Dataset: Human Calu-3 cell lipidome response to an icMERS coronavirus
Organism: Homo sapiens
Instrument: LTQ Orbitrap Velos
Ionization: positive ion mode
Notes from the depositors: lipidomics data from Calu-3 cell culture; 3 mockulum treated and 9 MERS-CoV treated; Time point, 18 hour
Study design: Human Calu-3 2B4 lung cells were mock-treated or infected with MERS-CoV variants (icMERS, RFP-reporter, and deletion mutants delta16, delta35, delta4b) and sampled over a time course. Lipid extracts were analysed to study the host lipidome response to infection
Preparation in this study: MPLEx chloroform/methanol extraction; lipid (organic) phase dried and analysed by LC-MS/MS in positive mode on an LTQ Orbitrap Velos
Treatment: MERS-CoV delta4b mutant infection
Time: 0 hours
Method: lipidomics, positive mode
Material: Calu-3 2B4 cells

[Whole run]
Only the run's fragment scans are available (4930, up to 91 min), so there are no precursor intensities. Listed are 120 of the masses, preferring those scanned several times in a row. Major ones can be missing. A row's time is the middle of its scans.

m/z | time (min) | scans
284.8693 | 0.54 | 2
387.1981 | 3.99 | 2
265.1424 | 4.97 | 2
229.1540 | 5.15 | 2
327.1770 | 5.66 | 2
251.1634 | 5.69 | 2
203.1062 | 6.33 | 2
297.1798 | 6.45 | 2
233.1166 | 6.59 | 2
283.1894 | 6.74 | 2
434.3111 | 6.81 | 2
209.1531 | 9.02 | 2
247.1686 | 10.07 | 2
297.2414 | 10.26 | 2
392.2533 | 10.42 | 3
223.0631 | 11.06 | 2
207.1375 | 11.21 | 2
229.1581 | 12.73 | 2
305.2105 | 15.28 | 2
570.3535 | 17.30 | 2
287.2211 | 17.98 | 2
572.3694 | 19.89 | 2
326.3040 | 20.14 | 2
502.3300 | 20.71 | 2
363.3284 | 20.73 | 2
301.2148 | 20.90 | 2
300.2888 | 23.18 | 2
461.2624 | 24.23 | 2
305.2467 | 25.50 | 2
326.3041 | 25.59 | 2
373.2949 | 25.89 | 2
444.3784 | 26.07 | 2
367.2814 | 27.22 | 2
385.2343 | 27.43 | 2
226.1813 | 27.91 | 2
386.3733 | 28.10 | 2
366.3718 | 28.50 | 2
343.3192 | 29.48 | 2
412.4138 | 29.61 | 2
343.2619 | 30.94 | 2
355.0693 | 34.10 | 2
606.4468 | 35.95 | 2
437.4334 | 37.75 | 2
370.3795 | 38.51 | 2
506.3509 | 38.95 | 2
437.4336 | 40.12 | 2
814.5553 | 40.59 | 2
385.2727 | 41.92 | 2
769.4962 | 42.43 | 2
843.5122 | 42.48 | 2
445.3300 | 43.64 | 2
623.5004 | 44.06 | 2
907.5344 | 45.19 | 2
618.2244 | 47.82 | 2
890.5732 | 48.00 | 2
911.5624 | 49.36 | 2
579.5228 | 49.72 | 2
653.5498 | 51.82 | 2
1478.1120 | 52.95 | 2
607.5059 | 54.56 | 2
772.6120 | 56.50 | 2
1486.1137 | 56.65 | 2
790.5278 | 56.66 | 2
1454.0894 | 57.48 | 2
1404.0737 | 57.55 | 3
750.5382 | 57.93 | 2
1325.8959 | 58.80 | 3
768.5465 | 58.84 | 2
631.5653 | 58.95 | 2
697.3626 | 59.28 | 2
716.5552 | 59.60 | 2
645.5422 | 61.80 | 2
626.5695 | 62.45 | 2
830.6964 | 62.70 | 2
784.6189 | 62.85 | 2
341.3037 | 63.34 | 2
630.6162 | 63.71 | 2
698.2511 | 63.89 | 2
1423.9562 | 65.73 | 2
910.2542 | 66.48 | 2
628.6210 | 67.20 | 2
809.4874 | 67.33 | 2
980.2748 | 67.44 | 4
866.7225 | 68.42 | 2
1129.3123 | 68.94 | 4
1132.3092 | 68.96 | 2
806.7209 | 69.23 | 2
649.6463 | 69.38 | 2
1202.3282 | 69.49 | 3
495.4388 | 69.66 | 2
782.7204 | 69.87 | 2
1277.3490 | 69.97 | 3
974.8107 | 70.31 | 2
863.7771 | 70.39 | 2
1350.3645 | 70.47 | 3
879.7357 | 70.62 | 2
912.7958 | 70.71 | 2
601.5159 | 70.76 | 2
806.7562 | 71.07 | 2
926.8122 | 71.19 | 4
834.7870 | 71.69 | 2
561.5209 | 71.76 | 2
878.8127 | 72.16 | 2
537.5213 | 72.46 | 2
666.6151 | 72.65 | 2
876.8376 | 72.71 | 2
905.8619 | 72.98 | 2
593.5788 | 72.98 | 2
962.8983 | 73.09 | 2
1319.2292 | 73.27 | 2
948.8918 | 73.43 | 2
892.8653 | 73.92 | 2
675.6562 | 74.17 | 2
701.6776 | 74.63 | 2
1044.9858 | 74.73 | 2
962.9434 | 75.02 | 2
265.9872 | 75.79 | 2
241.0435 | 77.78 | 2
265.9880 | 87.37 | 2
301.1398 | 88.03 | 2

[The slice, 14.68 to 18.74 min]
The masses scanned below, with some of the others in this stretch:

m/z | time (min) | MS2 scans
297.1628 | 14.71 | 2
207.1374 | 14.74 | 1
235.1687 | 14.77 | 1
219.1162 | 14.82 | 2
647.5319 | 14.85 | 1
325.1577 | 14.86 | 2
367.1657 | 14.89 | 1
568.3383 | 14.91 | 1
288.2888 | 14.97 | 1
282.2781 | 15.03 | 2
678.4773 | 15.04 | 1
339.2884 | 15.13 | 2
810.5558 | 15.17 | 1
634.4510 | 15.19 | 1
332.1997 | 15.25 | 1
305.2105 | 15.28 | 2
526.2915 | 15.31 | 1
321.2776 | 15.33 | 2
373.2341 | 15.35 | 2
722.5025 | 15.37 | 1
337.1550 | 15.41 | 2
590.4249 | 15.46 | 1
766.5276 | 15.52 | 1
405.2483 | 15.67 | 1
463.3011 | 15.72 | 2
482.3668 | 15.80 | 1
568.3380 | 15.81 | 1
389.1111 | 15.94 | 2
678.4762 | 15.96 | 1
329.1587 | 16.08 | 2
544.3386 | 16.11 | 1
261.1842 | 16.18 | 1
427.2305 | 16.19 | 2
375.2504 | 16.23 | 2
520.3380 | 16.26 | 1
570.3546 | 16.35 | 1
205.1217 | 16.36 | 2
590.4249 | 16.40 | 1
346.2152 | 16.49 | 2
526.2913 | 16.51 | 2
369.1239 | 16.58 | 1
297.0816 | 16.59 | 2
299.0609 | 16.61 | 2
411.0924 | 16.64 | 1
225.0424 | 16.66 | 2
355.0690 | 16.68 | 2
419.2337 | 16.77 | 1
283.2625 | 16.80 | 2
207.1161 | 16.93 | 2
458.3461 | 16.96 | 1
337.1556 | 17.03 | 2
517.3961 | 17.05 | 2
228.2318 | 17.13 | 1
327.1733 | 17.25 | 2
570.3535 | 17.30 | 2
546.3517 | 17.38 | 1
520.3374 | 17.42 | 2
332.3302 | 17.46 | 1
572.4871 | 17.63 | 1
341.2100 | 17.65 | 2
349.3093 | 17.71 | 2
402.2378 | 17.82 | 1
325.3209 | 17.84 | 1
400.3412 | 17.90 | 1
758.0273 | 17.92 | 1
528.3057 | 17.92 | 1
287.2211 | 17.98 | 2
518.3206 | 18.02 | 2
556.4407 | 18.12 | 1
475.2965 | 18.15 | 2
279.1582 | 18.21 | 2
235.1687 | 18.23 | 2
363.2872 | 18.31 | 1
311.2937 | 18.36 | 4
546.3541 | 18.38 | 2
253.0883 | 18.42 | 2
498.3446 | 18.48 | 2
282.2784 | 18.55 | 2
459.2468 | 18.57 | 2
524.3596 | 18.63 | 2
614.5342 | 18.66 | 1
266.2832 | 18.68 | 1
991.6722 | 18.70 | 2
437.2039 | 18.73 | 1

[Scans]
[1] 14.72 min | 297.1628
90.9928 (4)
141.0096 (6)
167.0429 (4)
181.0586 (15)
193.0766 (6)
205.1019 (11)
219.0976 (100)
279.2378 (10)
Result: Ion formula C23H21+; adduct and structure open. A better scan would help confirm this. Much of the strong signal is not assigned to this ion.

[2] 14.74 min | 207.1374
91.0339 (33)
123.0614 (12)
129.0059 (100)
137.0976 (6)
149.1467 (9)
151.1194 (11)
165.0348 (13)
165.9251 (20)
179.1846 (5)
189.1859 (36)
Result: Ion formula C13H19O2+; adduct and structure open. A better scan would help confirm this. Much of the strong signal is not assigned to this ion.

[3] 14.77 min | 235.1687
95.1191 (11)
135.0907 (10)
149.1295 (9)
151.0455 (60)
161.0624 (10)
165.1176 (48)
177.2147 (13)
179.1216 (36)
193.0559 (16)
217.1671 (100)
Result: Ion formula C15H23O2+; adduct and structure open. A better scan would help confirm this. Much of the strong signal is not assigned to this ion.

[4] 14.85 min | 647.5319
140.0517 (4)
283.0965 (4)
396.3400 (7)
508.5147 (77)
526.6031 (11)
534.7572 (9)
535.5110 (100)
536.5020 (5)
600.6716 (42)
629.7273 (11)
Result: Reads as inorganic or metal-containing ion.

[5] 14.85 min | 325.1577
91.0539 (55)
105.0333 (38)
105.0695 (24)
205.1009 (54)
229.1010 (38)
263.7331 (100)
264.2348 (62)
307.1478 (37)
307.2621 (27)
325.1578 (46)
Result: Fragment formulas: 205.1009 C16H13+, 91.0539 C7H7+. Best ion formula, uncertain: C24H21O+.

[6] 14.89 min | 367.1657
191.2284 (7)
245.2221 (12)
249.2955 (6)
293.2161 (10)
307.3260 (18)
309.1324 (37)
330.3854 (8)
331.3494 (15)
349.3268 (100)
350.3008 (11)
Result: Best ion formula, uncertain: C22H19N6+. A better scan would help confirm this. Much of the strong signal is not assigned to this ion.

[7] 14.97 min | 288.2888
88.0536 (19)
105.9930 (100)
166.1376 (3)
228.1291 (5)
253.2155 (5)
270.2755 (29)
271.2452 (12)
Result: Ion formula C17H38NO2+; adduct and structure open.

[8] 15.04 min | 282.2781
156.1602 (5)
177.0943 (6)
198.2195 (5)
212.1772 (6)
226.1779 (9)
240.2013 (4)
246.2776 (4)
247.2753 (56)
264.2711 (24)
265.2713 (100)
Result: Best ion formula, uncertain: C18H36NO+. Much of the strong signal is not assigned to this ion.

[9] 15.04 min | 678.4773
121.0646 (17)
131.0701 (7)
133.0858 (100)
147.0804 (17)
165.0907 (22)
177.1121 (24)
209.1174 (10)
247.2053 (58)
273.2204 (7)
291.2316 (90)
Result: Fragment formulas: 291.2316 C19H31O2+, 133.0858 C6H13O3+. Tentatively CCCCCCCCCc1ccc(OCCOCCOCCOCCOCCOCCOCCOCCOCCOCCO)cc1 or a related isomer (C35H64O11, [M+NH4]+). Class: Phenol ethers.
Possible structures for C35H64O11 [M+NH4]+ (probability): 34% CCCCCCCCCc1ccc(OCCOCCOCCOCCOCCOCCOCCOCCOCCOCCO)cc1 | 6% CC(C)CC(C)CC(C)c1ccc(OCCOCCOCCOCCOCCOCCOCCOCCOCCOCCO)cc1 | 6% CCC(C)CCC(CC)c1ccc(OCCOCCOCCOCCOCCOCCOCCOCCOCCOCCO)cc1 | 4% CCCCCCC(C)(C)c1ccc(OCCOCCOCCOCCOCCOCCOCCOCCOCCOCCO)cc1 | 3% CC(C)CCCCCCc1ccc(OCCOCCOCCOCCOCCOCCOCCOCCOCCOCCO)cc1 | 47% none of these

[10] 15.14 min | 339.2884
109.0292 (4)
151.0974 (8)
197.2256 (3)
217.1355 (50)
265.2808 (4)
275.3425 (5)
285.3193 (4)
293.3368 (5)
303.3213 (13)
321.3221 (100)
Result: Ion formula C21H39O3+; adduct and structure open. A better scan would help confirm this. Much of the strong signal is not assigned to this ion.

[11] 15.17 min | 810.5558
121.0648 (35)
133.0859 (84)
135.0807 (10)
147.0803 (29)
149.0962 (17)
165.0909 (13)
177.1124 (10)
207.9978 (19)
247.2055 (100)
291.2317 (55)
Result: Peaks explained: 291.2317 C19H31O2+, 247.2055 C17H27O+, 133.0859 C6H13O3+, 121.0648 C8H9O+. Tentatively CCCCCCCCCc1ccc(OCCOCCOCCOCCOCCOCCOCCOCCOCCOCCOCCOCCOCCO)cc1 or a related isomer (C41H76O14, [M+NH4]+). Class: Phenol ethers.
Possible structures for C41H76O14 [M+NH4]+ (probability): 38% CCCCCCCCCc1ccc(OCCOCCOCCOCCOCCOCCOCCOCCOCCOCCOCCOCCOCCO)cc1 | 6% CCC(C)CCC(CC)c1ccc(OCCOCCOCCOCCOCCOCCOCCOCCOCCOCCOCCOCCOCCO)cc1 | 5% CCCCCCC(C)(C)c1ccc(OCCOCCOCCOCCOCCOCCOCCOCCOCCOCCOCCOCCOCCO)cc1 | 4% CCCCCC(C)(CC)c1ccc(OCCOCCOCCOCCOCCOCCOCCOCCOCCOCCOCCOCCOCCO)cc1 | 47% none of these

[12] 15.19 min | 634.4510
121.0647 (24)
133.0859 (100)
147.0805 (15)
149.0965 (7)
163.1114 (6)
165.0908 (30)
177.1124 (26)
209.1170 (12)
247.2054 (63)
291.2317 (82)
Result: Assigned product ions: 291.2317 C19H31O2+, 133.0859 C6H13O3+. [M+NH4]+ of C33H60O10; best candidate, uncertain: Nonoxynol-9, CCCCCCCCCc1ccc(OCCOCCOCCOCCOCCOCCOCCOCCOCCO)cc1. Class: Phenol ethers.
Possible structures for C33H60O10 [M+NH4]+ (probability): 66% Nonoxynol-9, CCCCCCCCCc1ccc(OCCOCCOCCOCCOCCOCCOCCOCCOCCO)cc1 | 6% CCC(C)CC(C)(CC)c1ccc(OCCOCCOCCOCCOCCOCCOCCOCCOCCO)cc1 | 5% CCC(C)CCC(CC)c1ccc(OCCOCCOCCOCCOCCOCCOCCOCCOCCO)cc1 | 4% CCCCCCC(C)(C)c1ccc(OCCOCCOCCOCCOCCOCCOCCOCCOCCO)cc1 | 19% none of these

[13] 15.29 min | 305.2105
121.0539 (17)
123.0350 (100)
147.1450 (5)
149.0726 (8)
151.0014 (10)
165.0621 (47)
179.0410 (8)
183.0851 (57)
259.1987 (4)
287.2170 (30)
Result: Ion formula C19H29O3+; adduct and structure open. A better scan would help confirm this. Much of the strong signal is not assigned to this ion.

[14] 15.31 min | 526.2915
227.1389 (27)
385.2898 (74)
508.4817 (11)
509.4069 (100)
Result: Best ion formula, uncertain: C27H45NO7P+. A better scan would help confirm this. Much of the strong signal is not assigned to this ion.

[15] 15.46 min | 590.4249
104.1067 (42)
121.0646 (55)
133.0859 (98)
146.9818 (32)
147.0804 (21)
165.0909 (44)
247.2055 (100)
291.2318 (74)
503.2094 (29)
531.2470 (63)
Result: Fragment formulas: 291.2318 C19H31O2+, 247.2055 C17H27O+, 165.0909 C10H13O2+, 147.0804 C10H11O+, 121.0646 C8H9O+. Ion formula C31H60NO9+; adduct and structure open. Class: Phenol ethers.

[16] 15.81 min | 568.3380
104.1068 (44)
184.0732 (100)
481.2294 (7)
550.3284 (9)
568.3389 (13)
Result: Assigned ions: 184.0732 C5H15NO4P+, 104.1068 C5H14NO+. Level 3: LPC 22:6 | C30H50NO7P | [M+H]+. Double-bond position and branching are not determined.

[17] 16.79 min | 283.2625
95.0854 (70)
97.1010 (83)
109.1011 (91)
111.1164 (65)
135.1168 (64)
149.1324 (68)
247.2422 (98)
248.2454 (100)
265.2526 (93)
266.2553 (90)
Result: Assigned ions: 265.2526 C18H33O+, 247.2422 C18H31+, 109.1011 C8H13+. Ion formula C18H35O2+; adduct and structure open.

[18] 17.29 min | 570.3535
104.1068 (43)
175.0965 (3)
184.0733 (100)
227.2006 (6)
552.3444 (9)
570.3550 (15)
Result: [M+H]+ of LPC 22:5, C30H52NO7P (rule-based lipid annotation).

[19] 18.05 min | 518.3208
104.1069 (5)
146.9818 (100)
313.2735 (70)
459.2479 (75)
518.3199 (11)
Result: Assigned product ions: 459.2479 C21H41NaO7P+, 146.9818 C2H5NaO4P+. A weak lead: LPC 16:0, C24H50NO7P, [M+Na]+.

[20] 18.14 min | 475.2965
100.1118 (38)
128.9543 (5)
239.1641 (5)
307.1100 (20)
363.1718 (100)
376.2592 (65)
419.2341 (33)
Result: Mass differences fit C4H8 to 419.2341. By mass alone: 100.1118 C6H14N+.

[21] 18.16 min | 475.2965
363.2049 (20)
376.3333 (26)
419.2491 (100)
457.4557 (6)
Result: Candidate ion formulas, none certain: C28H44O4P+ 0.16.

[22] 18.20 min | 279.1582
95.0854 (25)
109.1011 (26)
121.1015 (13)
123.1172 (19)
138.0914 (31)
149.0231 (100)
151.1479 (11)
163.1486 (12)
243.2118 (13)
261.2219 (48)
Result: Fragments: 149.0231 C8H5O3+, 109.1011 C8H13+, 95.0854 C7H11+. Likely formula C16H22O4 ([M+H]+, ion C16H23O4+). Class: Benzene and substituted derivatives.
Possible structures for C16H22O4 [M+H]+ (probability): 10% Dibutyl phthalate, CCCCOC(=O)c1ccccc1C(=O)OCCCC | 4% Octyl hydrogen phthalate, CCCCCCCCOC(=O)c1ccccc1C(=O)O | 3% Diisobutyl phthalate, CC(C)COC(=O)c1ccccc1C(=O)OCC(C)C | 83% none of these

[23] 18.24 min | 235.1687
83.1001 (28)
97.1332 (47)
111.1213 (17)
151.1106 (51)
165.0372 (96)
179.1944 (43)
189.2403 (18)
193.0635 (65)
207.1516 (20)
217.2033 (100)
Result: Ion formula C15H23O2+; adduct and structure open. A better scan would help confirm this. Much of the strong signal is not assigned to this ion.

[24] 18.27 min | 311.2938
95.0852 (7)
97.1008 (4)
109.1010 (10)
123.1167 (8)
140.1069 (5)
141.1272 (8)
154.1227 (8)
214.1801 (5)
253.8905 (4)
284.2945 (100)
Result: Ion formula C20H39O2+; adduct and structure open. A better scan would help confirm this. Much of the strong signal is not assigned to this ion.

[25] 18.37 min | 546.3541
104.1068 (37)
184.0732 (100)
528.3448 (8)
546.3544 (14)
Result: Fragment formulas: 528.3448 C28H51NO6P+, 184.0732 C5H15NO4P+, 104.1068 C5H14NO+. Likely the lipid LPC 20:3 (C28H52NO7P, [M+H]+).

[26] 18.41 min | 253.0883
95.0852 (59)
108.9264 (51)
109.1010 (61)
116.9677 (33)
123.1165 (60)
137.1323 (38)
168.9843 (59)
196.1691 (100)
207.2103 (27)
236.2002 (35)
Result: By mass alone: 123.1165 C9H15+, 109.1010 C8H13+, 95.0852 C7H11+.

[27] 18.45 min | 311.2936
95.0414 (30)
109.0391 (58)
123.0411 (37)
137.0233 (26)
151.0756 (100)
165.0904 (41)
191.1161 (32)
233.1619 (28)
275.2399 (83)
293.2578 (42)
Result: Best ion formula, uncertain: C20H39O2+. Much of the strong signal is not assigned to this ion.

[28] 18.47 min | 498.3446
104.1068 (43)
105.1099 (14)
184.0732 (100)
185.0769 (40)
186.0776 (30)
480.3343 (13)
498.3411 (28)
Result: Ion formula C24H51NO7P+; adduct and structure open. Class: Glycerophospholipids. The selected precursor is its M+2 isotope peak.

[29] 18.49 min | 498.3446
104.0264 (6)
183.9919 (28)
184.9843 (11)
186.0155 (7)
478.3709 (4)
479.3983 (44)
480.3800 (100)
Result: Best ion formula, uncertain: C24H51NO7P+. The selected precursor is its M+2 isotope peak.

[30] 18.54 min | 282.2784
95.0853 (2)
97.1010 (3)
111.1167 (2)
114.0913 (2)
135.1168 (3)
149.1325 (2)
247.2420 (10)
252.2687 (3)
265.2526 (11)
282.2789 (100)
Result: Assigned product ions: 265.2526 C18H33O+, 247.2420 C18H31+. A weak lead: FA 18:1 amide, C18H35NO, [M+H]+.

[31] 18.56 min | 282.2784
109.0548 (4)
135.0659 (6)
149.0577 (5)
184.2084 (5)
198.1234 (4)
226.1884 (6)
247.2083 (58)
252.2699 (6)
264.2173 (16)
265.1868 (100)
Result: Best ion formula, uncertain: C18H36NO+. Much of the strong signal is not assigned to this ion.

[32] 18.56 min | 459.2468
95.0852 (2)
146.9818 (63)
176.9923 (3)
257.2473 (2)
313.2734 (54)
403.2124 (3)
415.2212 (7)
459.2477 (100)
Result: Tentatively C=COP(=O)(O)OCC(O)COC(=O)CCCCCCCCCCCCCCC or a related isomer (C21H41O7P, [M+Na]+). Class: Glycerophospholipids.
Possible structures for C21H41O7P [M+Na]+ (probability): 25% C=COP(=O)(O)OCC(O)COC(=O)CCCCCCCCCCCCCCC | 10% CCCCCCCCCCCCCCCC(=O)OCC(O)COP1(=O)OCCO1 (in silico) | 65% none of these

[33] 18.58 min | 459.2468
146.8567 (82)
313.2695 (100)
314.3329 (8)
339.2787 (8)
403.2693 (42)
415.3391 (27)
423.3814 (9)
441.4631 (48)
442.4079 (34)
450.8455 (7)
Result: Best ion formula, uncertain: C21H41NaO7P+. A better scan would help confirm this.

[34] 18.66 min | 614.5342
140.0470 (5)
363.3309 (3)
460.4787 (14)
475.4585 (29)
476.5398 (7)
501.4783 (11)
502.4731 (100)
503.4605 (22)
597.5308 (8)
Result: Reads as inorganic or metal-containing ion. A better scan would help confirm this.

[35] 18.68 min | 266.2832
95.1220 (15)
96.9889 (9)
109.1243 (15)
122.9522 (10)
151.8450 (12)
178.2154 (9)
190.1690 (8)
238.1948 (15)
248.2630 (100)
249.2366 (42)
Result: Best ion formula, uncertain: C18H36N+. Much of the strong signal is not assigned to this ion.

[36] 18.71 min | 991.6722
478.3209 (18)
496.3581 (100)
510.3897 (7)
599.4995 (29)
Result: Ion formula C48H101N2O14P2+; adduct and structure open. A better scan would help confirm this.

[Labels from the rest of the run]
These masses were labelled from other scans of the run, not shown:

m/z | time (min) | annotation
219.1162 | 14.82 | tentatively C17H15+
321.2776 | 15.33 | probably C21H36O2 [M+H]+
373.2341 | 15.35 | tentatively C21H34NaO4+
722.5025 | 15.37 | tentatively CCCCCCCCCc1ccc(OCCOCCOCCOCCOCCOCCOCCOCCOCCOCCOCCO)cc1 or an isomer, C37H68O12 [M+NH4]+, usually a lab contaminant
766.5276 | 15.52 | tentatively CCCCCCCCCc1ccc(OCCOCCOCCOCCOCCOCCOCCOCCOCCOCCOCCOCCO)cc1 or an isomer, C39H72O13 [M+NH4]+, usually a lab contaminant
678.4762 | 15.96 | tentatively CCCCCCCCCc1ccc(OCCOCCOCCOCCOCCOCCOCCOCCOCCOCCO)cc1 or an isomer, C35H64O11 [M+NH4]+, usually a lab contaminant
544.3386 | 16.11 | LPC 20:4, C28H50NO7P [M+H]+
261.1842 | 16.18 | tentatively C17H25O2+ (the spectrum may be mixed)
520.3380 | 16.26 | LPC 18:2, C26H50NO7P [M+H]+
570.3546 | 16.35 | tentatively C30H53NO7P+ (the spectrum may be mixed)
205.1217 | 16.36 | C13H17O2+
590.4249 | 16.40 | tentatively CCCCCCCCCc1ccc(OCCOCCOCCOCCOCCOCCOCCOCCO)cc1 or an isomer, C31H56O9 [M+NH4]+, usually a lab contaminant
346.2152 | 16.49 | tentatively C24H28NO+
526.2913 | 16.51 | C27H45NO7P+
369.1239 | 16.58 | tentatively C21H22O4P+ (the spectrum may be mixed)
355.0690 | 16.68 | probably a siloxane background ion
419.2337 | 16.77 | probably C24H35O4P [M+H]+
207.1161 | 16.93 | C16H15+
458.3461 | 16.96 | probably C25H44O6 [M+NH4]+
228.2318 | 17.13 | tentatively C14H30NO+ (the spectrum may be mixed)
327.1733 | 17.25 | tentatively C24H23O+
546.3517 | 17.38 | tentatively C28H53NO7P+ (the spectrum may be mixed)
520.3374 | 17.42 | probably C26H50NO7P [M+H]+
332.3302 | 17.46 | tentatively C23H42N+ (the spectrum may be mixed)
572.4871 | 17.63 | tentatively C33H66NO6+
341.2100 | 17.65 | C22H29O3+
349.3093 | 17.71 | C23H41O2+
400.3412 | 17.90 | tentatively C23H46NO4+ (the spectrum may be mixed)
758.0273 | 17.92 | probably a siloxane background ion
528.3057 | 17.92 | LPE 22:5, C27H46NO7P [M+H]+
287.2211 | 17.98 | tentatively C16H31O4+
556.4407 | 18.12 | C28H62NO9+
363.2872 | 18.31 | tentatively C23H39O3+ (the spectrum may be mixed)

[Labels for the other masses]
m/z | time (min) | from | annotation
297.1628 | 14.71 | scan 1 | probably C23H21+ (the spectrum may be mixed)
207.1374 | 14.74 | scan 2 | probably C13H19O2+ (the spectrum may be mixed)
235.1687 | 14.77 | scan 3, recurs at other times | probably C15H23O2+ (the spectrum may be mixed) (perhaps background, or a peak's tail)
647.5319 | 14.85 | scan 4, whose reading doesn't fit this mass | unassigned
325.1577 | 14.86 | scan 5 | tentatively C24H21O+
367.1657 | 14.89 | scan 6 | tentatively C22H19N6+ (the spectrum may be mixed)
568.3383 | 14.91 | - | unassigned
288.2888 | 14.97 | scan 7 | probably C17H38NO2+
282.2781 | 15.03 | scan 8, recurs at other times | tentatively C18H36NO+ (the spectrum may be mixed) (perhaps background, or a peak's tail)
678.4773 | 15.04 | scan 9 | tentatively CCCCCCCCCc1ccc(OCCOCCOCCOCCOCCOCCOCCOCCOCCOCCO)cc1 or an isomer, C35H64O11 [M+NH4]+, usually a lab contaminant
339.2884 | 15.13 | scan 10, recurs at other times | probably C21H39O3+ (the spectrum may be mixed) (perhaps background, or a peak's tail)
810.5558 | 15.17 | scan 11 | tentatively CCCCCCCCCc1ccc(OCCOCCOCCOCCOCCOCCOCCOCCOCCOCCOCCOCCOCCO)cc1 or an isomer, C41H76O14 [M+NH4]+, usually a lab contaminant
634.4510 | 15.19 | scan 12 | tentatively Nonoxynol-9, C33H60O10 [M+NH4]+, usually a lab contaminant
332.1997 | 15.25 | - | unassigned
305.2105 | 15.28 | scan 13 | probably C19H29O3+ (the spectrum may be mixed)
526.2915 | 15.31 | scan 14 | tentatively C27H45NO7P+ (the spectrum may be mixed)
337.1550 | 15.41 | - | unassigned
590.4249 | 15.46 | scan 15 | C31H60NO9+
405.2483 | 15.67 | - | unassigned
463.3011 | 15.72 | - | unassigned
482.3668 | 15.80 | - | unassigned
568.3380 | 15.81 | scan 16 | LPC 22:6, C30H50NO7P [M+H]+
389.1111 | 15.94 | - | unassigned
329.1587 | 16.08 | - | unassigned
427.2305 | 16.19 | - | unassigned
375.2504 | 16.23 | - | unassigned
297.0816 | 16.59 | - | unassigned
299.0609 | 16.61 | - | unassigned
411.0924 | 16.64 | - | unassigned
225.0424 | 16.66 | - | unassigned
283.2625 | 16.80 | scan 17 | C18H35O2+
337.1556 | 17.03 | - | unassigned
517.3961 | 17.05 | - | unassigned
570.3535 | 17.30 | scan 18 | LPC 22:5, C30H52NO7P [M+H]+
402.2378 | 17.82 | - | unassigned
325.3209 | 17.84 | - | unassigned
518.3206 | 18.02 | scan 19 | tentatively LPC 16:0, C24H50NO7P [M+Na]+
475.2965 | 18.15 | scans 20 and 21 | unassigned
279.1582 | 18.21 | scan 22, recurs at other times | probably C16H22O4 [M+H]+ (perhaps background, or a peak's tail)
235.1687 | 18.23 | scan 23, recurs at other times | probably C15H23O2+ (the spectrum may be mixed) (perhaps background, or a peak's tail)
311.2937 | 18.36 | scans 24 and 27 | probably C20H39O2+ (the spectrum may be mixed)
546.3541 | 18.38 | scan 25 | likely LPC 20:3, C28H52NO7P [M+H]+
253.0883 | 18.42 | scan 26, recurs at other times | unassigned (perhaps background, or a peak's tail)
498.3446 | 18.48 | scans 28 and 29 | perhaps an isotope peak of C24H51NO7P+
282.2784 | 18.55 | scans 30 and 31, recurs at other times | tentatively FA 18:1 amide, C18H35NO [M+H]+, usually a lab contaminant (perhaps background, or a peak's tail)
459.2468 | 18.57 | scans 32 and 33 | tentatively C=COP(=O)(O)OCC(O)COC(=O)CCCCCCCCCCCCCCC or an isomer, C21H41O7P [M+Na]+
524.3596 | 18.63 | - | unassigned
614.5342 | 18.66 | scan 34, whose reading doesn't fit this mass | unassigned
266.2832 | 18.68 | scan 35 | tentatively C18H36N+ (the spectrum may be mixed)
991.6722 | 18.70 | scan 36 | probably C48H101N2O14P2+
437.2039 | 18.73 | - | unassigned